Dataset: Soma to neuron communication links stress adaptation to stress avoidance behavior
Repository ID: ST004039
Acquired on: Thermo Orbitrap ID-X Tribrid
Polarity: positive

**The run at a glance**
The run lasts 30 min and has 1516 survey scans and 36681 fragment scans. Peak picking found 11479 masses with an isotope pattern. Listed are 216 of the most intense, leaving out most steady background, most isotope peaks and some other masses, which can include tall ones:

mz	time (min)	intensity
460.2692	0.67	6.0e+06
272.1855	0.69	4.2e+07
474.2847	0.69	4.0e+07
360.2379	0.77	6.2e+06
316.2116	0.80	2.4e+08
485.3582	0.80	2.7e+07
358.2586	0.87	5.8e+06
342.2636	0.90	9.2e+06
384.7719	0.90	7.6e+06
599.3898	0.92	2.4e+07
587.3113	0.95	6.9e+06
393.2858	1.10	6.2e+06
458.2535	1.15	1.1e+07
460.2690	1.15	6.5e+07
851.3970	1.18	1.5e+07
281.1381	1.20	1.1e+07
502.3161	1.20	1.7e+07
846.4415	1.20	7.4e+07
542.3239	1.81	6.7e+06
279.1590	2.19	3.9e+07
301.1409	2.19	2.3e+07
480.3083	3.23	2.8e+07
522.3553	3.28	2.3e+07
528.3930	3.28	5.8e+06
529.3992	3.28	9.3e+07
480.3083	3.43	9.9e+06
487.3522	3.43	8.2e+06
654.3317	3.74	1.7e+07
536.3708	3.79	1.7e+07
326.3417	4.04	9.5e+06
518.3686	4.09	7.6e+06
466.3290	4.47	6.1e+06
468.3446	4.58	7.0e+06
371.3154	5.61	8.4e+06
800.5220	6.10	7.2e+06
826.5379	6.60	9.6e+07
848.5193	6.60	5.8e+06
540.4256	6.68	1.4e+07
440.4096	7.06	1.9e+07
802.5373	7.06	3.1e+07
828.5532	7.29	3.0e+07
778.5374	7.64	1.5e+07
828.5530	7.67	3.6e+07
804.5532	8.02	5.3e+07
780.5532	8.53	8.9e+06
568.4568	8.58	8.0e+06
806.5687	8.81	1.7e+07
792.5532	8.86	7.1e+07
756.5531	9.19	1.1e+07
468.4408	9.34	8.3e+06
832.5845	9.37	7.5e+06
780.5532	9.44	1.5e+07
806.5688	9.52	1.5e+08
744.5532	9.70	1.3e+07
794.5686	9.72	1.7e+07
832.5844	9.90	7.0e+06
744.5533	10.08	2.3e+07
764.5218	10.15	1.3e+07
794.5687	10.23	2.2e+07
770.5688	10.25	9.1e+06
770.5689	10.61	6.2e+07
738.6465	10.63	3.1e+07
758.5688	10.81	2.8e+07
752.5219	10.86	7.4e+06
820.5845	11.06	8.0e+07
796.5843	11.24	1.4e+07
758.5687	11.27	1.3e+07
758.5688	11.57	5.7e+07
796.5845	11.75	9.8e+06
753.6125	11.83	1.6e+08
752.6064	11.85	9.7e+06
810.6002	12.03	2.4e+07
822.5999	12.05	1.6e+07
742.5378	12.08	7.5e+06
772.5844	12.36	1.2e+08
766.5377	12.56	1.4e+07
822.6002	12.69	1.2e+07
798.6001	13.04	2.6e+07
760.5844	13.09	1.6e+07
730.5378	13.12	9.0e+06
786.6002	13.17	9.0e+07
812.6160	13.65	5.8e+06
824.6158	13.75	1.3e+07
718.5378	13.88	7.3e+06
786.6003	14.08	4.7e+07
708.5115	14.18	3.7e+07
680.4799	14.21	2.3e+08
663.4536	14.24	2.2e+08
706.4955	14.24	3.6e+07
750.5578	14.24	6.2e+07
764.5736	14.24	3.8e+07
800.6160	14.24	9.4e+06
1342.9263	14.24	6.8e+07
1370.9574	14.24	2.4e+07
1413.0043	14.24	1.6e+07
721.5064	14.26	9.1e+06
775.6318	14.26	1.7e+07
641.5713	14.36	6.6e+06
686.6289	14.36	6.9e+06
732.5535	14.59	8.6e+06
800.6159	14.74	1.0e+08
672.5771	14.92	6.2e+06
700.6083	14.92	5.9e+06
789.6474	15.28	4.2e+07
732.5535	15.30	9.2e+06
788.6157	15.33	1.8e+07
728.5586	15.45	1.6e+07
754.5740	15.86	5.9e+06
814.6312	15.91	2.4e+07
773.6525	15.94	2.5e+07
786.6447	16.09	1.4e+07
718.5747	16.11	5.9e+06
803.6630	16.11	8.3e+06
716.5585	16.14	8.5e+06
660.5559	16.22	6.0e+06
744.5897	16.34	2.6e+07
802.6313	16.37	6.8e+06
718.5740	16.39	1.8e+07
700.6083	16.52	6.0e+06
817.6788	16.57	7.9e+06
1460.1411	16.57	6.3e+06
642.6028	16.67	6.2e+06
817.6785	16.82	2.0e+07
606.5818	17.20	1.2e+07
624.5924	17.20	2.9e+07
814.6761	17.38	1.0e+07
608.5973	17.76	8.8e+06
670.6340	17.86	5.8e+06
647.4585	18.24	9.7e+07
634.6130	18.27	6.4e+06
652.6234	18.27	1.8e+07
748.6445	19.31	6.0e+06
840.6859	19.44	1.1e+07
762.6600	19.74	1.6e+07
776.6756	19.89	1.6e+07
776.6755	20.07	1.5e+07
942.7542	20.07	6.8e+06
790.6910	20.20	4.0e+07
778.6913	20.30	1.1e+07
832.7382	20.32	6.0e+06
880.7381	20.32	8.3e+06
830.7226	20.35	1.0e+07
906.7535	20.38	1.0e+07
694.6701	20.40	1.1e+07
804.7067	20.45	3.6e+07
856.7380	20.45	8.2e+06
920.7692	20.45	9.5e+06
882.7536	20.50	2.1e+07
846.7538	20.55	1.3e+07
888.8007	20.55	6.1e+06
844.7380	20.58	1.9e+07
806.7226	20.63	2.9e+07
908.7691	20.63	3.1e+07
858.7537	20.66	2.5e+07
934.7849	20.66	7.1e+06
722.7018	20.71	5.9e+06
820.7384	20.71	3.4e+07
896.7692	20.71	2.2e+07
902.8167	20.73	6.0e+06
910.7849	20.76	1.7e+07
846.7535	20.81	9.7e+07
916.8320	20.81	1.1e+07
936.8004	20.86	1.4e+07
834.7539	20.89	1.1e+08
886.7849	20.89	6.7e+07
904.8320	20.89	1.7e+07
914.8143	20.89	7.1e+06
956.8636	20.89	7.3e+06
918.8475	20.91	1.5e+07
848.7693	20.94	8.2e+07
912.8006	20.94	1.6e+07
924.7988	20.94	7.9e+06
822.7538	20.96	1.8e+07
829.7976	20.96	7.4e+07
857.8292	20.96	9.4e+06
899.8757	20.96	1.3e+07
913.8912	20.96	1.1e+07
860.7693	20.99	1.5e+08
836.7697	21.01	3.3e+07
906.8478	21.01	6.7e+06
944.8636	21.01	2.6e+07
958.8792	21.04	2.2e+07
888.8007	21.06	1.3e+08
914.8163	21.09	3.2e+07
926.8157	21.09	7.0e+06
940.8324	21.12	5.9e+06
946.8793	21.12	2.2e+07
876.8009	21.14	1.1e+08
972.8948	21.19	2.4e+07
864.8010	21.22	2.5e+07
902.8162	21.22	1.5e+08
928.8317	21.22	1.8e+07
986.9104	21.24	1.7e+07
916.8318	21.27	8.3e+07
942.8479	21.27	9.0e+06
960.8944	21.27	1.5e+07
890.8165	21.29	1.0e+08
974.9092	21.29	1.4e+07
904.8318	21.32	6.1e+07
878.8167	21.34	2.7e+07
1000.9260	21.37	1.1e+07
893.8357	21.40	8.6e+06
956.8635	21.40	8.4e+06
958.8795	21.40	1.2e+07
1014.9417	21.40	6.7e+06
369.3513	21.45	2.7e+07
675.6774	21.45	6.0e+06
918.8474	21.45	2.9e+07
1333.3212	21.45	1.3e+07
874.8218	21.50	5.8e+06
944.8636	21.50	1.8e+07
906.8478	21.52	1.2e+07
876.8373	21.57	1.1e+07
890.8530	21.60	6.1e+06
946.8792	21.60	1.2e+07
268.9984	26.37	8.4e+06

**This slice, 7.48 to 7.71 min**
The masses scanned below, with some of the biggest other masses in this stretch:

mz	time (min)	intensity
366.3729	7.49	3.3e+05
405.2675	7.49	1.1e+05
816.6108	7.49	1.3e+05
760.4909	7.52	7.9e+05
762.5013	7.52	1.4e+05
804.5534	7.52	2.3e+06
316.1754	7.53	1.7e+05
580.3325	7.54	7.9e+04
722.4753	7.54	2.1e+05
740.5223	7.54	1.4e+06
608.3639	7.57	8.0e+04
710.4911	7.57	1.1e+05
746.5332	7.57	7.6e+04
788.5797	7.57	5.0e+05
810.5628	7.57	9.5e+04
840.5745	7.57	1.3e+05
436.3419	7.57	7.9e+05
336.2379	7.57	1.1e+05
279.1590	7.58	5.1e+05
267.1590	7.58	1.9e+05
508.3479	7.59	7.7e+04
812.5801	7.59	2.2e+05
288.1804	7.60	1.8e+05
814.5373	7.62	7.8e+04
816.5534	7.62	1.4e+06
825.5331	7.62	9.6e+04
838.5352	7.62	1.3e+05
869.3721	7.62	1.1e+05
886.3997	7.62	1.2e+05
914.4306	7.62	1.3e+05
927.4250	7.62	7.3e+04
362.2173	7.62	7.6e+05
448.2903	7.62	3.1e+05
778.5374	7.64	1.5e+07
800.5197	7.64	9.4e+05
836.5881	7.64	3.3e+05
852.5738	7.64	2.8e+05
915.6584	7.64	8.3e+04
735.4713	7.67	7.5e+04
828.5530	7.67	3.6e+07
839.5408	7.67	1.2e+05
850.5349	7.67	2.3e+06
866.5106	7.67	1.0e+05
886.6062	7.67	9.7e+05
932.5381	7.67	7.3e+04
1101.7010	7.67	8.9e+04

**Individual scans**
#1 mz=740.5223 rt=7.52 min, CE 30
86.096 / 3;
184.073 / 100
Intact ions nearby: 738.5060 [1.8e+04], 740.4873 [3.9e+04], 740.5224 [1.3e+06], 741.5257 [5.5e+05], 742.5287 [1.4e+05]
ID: Ion formula probably C41H75NO8P+.
Annotated peaks: 184.073 C5H15NO4P+

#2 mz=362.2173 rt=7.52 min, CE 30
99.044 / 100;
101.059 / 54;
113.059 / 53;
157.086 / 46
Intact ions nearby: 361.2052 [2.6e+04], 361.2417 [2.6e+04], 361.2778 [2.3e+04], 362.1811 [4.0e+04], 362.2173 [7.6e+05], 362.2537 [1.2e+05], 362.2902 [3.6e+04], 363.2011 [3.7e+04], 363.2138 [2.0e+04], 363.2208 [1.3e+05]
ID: Ion formula C17H32NO7+; adduct and structure open.
Annotated peaks: 99.044 C5H7O2+; 101.059 C5H9O2+; 113.059 C6H9O2+; 157.086 C8H13O3+

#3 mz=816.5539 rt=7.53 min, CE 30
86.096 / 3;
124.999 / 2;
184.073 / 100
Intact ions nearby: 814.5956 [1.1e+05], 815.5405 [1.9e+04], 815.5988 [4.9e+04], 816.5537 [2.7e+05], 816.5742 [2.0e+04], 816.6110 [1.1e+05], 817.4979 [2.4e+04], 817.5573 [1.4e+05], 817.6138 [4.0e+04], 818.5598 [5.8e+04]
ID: Ion formula probably C47H79NO8P+.
Annotated peaks: 184.073 C5H15NO4P+

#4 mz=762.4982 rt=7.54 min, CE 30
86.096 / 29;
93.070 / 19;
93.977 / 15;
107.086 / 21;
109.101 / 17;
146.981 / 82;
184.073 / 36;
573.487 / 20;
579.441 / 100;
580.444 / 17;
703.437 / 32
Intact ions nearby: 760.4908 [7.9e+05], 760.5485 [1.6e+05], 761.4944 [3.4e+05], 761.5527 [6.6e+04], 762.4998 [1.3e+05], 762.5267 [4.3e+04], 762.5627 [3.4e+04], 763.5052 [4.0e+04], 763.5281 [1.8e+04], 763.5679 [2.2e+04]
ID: By mass alone: 109.101 C8H13+, 107.086 C8H11+, 86.096 C5H12N+. No confident formula. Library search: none.

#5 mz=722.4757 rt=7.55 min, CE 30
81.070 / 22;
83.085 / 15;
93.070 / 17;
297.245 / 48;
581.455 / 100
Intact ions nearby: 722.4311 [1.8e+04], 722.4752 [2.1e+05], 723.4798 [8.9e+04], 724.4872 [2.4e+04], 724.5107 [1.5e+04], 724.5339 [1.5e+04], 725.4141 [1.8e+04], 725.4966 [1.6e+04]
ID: Fragments are those of a phosphatidylethanolamine. Mass fits PE 35:6, C40H68NO8P, as [M+H]+. Only the total of carbons and double bonds is known.
Annotated peaks: 81.070 C6H9+; 83.085 C6H11+; 93.070 C7H9+; 297.245 C21H31N+•; 581.455 C38H61O4+

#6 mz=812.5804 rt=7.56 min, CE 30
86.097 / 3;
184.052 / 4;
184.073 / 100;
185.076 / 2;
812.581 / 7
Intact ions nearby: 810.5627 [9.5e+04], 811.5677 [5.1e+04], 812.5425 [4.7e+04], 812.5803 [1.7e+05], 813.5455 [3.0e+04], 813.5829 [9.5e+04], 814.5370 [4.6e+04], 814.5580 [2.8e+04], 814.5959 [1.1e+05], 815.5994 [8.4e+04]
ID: Ion formula probably C45H83NO9P+.
Annotated peaks: 184.073 C5H15NO4P+; 812.581 C45H83NO9P+ precursor

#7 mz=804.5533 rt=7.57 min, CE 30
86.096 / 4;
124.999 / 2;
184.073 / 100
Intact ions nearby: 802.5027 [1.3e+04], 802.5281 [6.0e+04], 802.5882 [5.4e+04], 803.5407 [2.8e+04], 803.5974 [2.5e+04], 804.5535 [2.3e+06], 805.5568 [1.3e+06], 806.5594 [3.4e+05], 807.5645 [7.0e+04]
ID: [M+H]+ of PC 38:7, C46H78NO8P.
Annotated peaks: 184.073 C5H15NO4P+

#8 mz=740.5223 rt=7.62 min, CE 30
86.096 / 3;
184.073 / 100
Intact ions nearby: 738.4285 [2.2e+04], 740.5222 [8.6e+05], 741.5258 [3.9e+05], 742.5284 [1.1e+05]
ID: Ion formula probably C41H75NO8P+.
Annotated peaks: 184.073 C5H15NO4P+

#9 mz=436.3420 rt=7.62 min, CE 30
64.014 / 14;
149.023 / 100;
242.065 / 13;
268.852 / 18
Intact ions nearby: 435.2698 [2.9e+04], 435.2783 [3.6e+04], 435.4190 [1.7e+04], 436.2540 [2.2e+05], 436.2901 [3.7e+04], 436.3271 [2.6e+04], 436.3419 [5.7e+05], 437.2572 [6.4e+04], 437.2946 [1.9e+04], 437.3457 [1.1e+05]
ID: Ion formula probably C26H46NO4+. Class: Benzene and substituted derivatives.
Annotated peaks: 149.023 C8H5O3+

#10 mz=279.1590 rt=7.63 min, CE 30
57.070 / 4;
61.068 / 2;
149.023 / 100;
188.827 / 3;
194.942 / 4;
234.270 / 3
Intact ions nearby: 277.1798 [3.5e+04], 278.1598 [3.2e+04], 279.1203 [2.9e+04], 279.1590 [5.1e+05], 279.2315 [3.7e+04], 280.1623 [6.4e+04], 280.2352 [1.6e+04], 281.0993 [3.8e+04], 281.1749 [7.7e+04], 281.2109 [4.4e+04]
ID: [M+H]+ of C16H22O4; a weak lead is Diisobutyl phthalate, CC(C)COC(=O)c1ccccc1C(=O)OCC(C)C or something close to it. Class: Benzene and substituted derivatives.
Annotated peaks: 57.070 C4H9+; 149.023 C8H5O3+

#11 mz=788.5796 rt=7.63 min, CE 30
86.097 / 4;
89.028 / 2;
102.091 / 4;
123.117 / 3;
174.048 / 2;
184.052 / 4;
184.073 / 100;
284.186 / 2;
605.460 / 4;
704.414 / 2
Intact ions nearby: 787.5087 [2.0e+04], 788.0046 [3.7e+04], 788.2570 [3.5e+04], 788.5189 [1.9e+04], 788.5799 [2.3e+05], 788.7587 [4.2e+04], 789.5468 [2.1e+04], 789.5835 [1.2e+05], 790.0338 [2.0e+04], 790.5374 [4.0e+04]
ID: A weak lead: PS O-37:2, C43H82NO9P, [M+H]+.
Annotated peaks: 184.073 C5H15NO4P+

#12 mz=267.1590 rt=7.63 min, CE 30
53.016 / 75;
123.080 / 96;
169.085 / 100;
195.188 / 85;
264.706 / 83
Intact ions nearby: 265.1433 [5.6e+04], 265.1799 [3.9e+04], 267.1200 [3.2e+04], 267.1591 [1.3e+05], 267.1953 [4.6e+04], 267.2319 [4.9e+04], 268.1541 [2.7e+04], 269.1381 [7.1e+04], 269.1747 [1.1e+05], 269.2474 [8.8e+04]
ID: Ion formula probably C15H23O4+. Some main peaks are unassigned, so the spectrum may be mixed.

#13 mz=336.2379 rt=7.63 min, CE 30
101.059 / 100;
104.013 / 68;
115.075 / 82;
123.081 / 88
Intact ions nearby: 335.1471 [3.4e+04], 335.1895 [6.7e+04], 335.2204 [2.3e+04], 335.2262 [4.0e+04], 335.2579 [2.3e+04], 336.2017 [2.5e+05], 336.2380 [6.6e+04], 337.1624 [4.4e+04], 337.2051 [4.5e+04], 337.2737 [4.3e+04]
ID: Ion formula probably C16H34NO6+. The spectrum may be mixed.
Annotated peaks: 101.059 C5H9O2+; 115.075 C6H11O2+; 123.081 C8H11O+

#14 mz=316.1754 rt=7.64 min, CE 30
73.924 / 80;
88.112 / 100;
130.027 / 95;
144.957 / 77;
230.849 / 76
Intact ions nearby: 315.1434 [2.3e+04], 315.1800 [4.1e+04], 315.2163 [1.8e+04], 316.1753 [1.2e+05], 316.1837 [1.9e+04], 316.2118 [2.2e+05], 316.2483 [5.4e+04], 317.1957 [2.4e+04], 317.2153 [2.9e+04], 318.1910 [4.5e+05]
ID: Ion formula probably C15H26NO6+. This scan alone may not settle the call. The spectrum may be mixed.

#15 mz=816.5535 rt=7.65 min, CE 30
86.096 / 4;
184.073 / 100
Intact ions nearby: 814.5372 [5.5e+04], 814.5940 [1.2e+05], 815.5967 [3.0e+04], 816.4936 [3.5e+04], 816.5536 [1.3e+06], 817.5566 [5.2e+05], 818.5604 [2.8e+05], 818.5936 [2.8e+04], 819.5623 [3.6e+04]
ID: Ion formula probably C47H79NO8P+.
Annotated peaks: 184.073 C5H15NO4P+

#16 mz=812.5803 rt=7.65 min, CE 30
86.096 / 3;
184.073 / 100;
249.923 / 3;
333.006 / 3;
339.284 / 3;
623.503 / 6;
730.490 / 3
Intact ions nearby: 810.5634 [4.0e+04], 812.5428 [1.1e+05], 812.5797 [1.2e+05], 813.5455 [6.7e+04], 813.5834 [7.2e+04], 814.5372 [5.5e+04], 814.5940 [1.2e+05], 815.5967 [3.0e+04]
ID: Ion formula probably C45H83NO9P+.
Annotated peaks: 184.073 C5H15NO4P+

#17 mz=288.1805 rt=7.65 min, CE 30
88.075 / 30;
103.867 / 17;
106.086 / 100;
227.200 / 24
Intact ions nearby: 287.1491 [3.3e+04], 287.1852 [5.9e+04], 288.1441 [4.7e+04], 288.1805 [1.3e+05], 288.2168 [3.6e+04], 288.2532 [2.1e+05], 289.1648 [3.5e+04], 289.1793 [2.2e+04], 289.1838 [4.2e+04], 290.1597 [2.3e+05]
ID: Ion formula probably C14H26NO5+. This scan alone may not settle the call. The spectrum may be mixed.
Annotated peaks: 88.075 C4H10NO+; 106.086 C4H12NO2+

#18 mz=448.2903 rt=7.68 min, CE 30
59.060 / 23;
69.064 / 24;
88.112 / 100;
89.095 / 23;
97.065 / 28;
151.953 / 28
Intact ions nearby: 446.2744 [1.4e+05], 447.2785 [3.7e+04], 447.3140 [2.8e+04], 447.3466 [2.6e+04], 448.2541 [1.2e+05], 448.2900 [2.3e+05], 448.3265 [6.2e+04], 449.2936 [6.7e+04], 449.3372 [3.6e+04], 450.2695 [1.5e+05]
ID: By mass alone: 97.065 C6H9O+, 88.112 C5H14N+. Candidate ion formulas, none certain: C22H42NO8+, score 0.29. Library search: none.

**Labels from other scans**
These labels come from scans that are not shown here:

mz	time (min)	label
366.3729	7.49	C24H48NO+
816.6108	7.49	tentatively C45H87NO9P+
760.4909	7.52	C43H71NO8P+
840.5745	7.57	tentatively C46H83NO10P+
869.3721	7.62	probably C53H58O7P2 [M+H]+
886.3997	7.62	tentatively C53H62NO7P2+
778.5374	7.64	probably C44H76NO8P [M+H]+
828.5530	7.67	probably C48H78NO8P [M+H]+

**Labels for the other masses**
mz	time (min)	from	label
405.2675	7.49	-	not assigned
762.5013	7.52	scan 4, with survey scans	probably an isotope peak of 760.4909
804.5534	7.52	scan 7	PC 38:7, C46H78NO8P [M+H]+
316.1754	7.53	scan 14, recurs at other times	tentatively C15H26NO6+ (the spectrum may be mixed) (perhaps background, or a peak's tail)
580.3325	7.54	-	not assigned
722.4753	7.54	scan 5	PE 35:6, C40H68NO8P [M+H]+
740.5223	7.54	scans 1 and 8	tentatively C41H75NO8P+
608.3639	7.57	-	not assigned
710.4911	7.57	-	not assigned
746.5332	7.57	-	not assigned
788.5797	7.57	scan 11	tentatively PS O-37:2, C43H82NO9P [M+H]+
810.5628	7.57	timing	probably [M+Na]+ of the molecule that gives 788.5797 (tentatively PS O-37:2)
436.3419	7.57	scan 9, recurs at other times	tentatively C26H46NO4+ (perhaps background, or a peak's tail)
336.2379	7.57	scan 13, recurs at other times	tentatively C16H34NO6+ (the spectrum may be mixed) (perhaps background, or a peak's tail)
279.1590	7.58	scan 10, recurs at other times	tentatively Diisobutyl phthalate or an isomer, C16H22O4 [M+H]+, usually a lab contaminant (perhaps background, or a peak's tail)
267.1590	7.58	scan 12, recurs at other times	tentatively C15H23O4+ (the spectrum may be mixed) (perhaps background, or a peak's tail)
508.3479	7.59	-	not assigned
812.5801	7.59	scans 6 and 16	tentatively C45H83NO9P+
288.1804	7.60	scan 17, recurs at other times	tentatively C14H26NO5+ (the spectrum may be mixed) (perhaps background, or a peak's tail)
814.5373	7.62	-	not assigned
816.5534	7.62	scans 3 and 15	tentatively C47H79NO8P+
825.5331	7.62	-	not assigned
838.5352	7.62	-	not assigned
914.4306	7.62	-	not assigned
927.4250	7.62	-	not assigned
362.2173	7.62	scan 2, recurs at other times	C17H32NO7+ (perhaps background, or a peak's tail)
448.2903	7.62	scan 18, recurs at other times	not assigned (perhaps background, or a peak's tail)
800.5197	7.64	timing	probably [M+Na]+ of the molecule that gives 778.5374 (C44H76NO8P)
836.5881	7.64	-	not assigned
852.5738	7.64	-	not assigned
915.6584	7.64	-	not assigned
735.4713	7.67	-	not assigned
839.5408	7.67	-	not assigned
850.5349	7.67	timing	probably [M+Na]+ of the molecule that gives 828.5530 (C48H78NO8P)
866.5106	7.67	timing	probably [M+K]+ of the molecule that gives 828.5530 (C48H78NO8P)
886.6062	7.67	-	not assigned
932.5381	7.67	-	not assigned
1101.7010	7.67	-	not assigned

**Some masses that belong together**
- At 7.57 min, 2 masses probably come from one molecule, tentatively PS O-37:2 (C43H82NO9P): 788.5797 [M+H]+ and 810.5628 [M+Na]+.
- At 7.64 min, 2 masses probably come from one molecule, C44H76NO8P: 778.5374 [M+H]+ and 800.5197 [M+Na]+.
- At 7.67 min, 3 masses probably come from one molecule, C48H78NO8P: 828.5530 [M+H]+, 850.5349 [M+Na]+ and 866.5106 [M+K]+.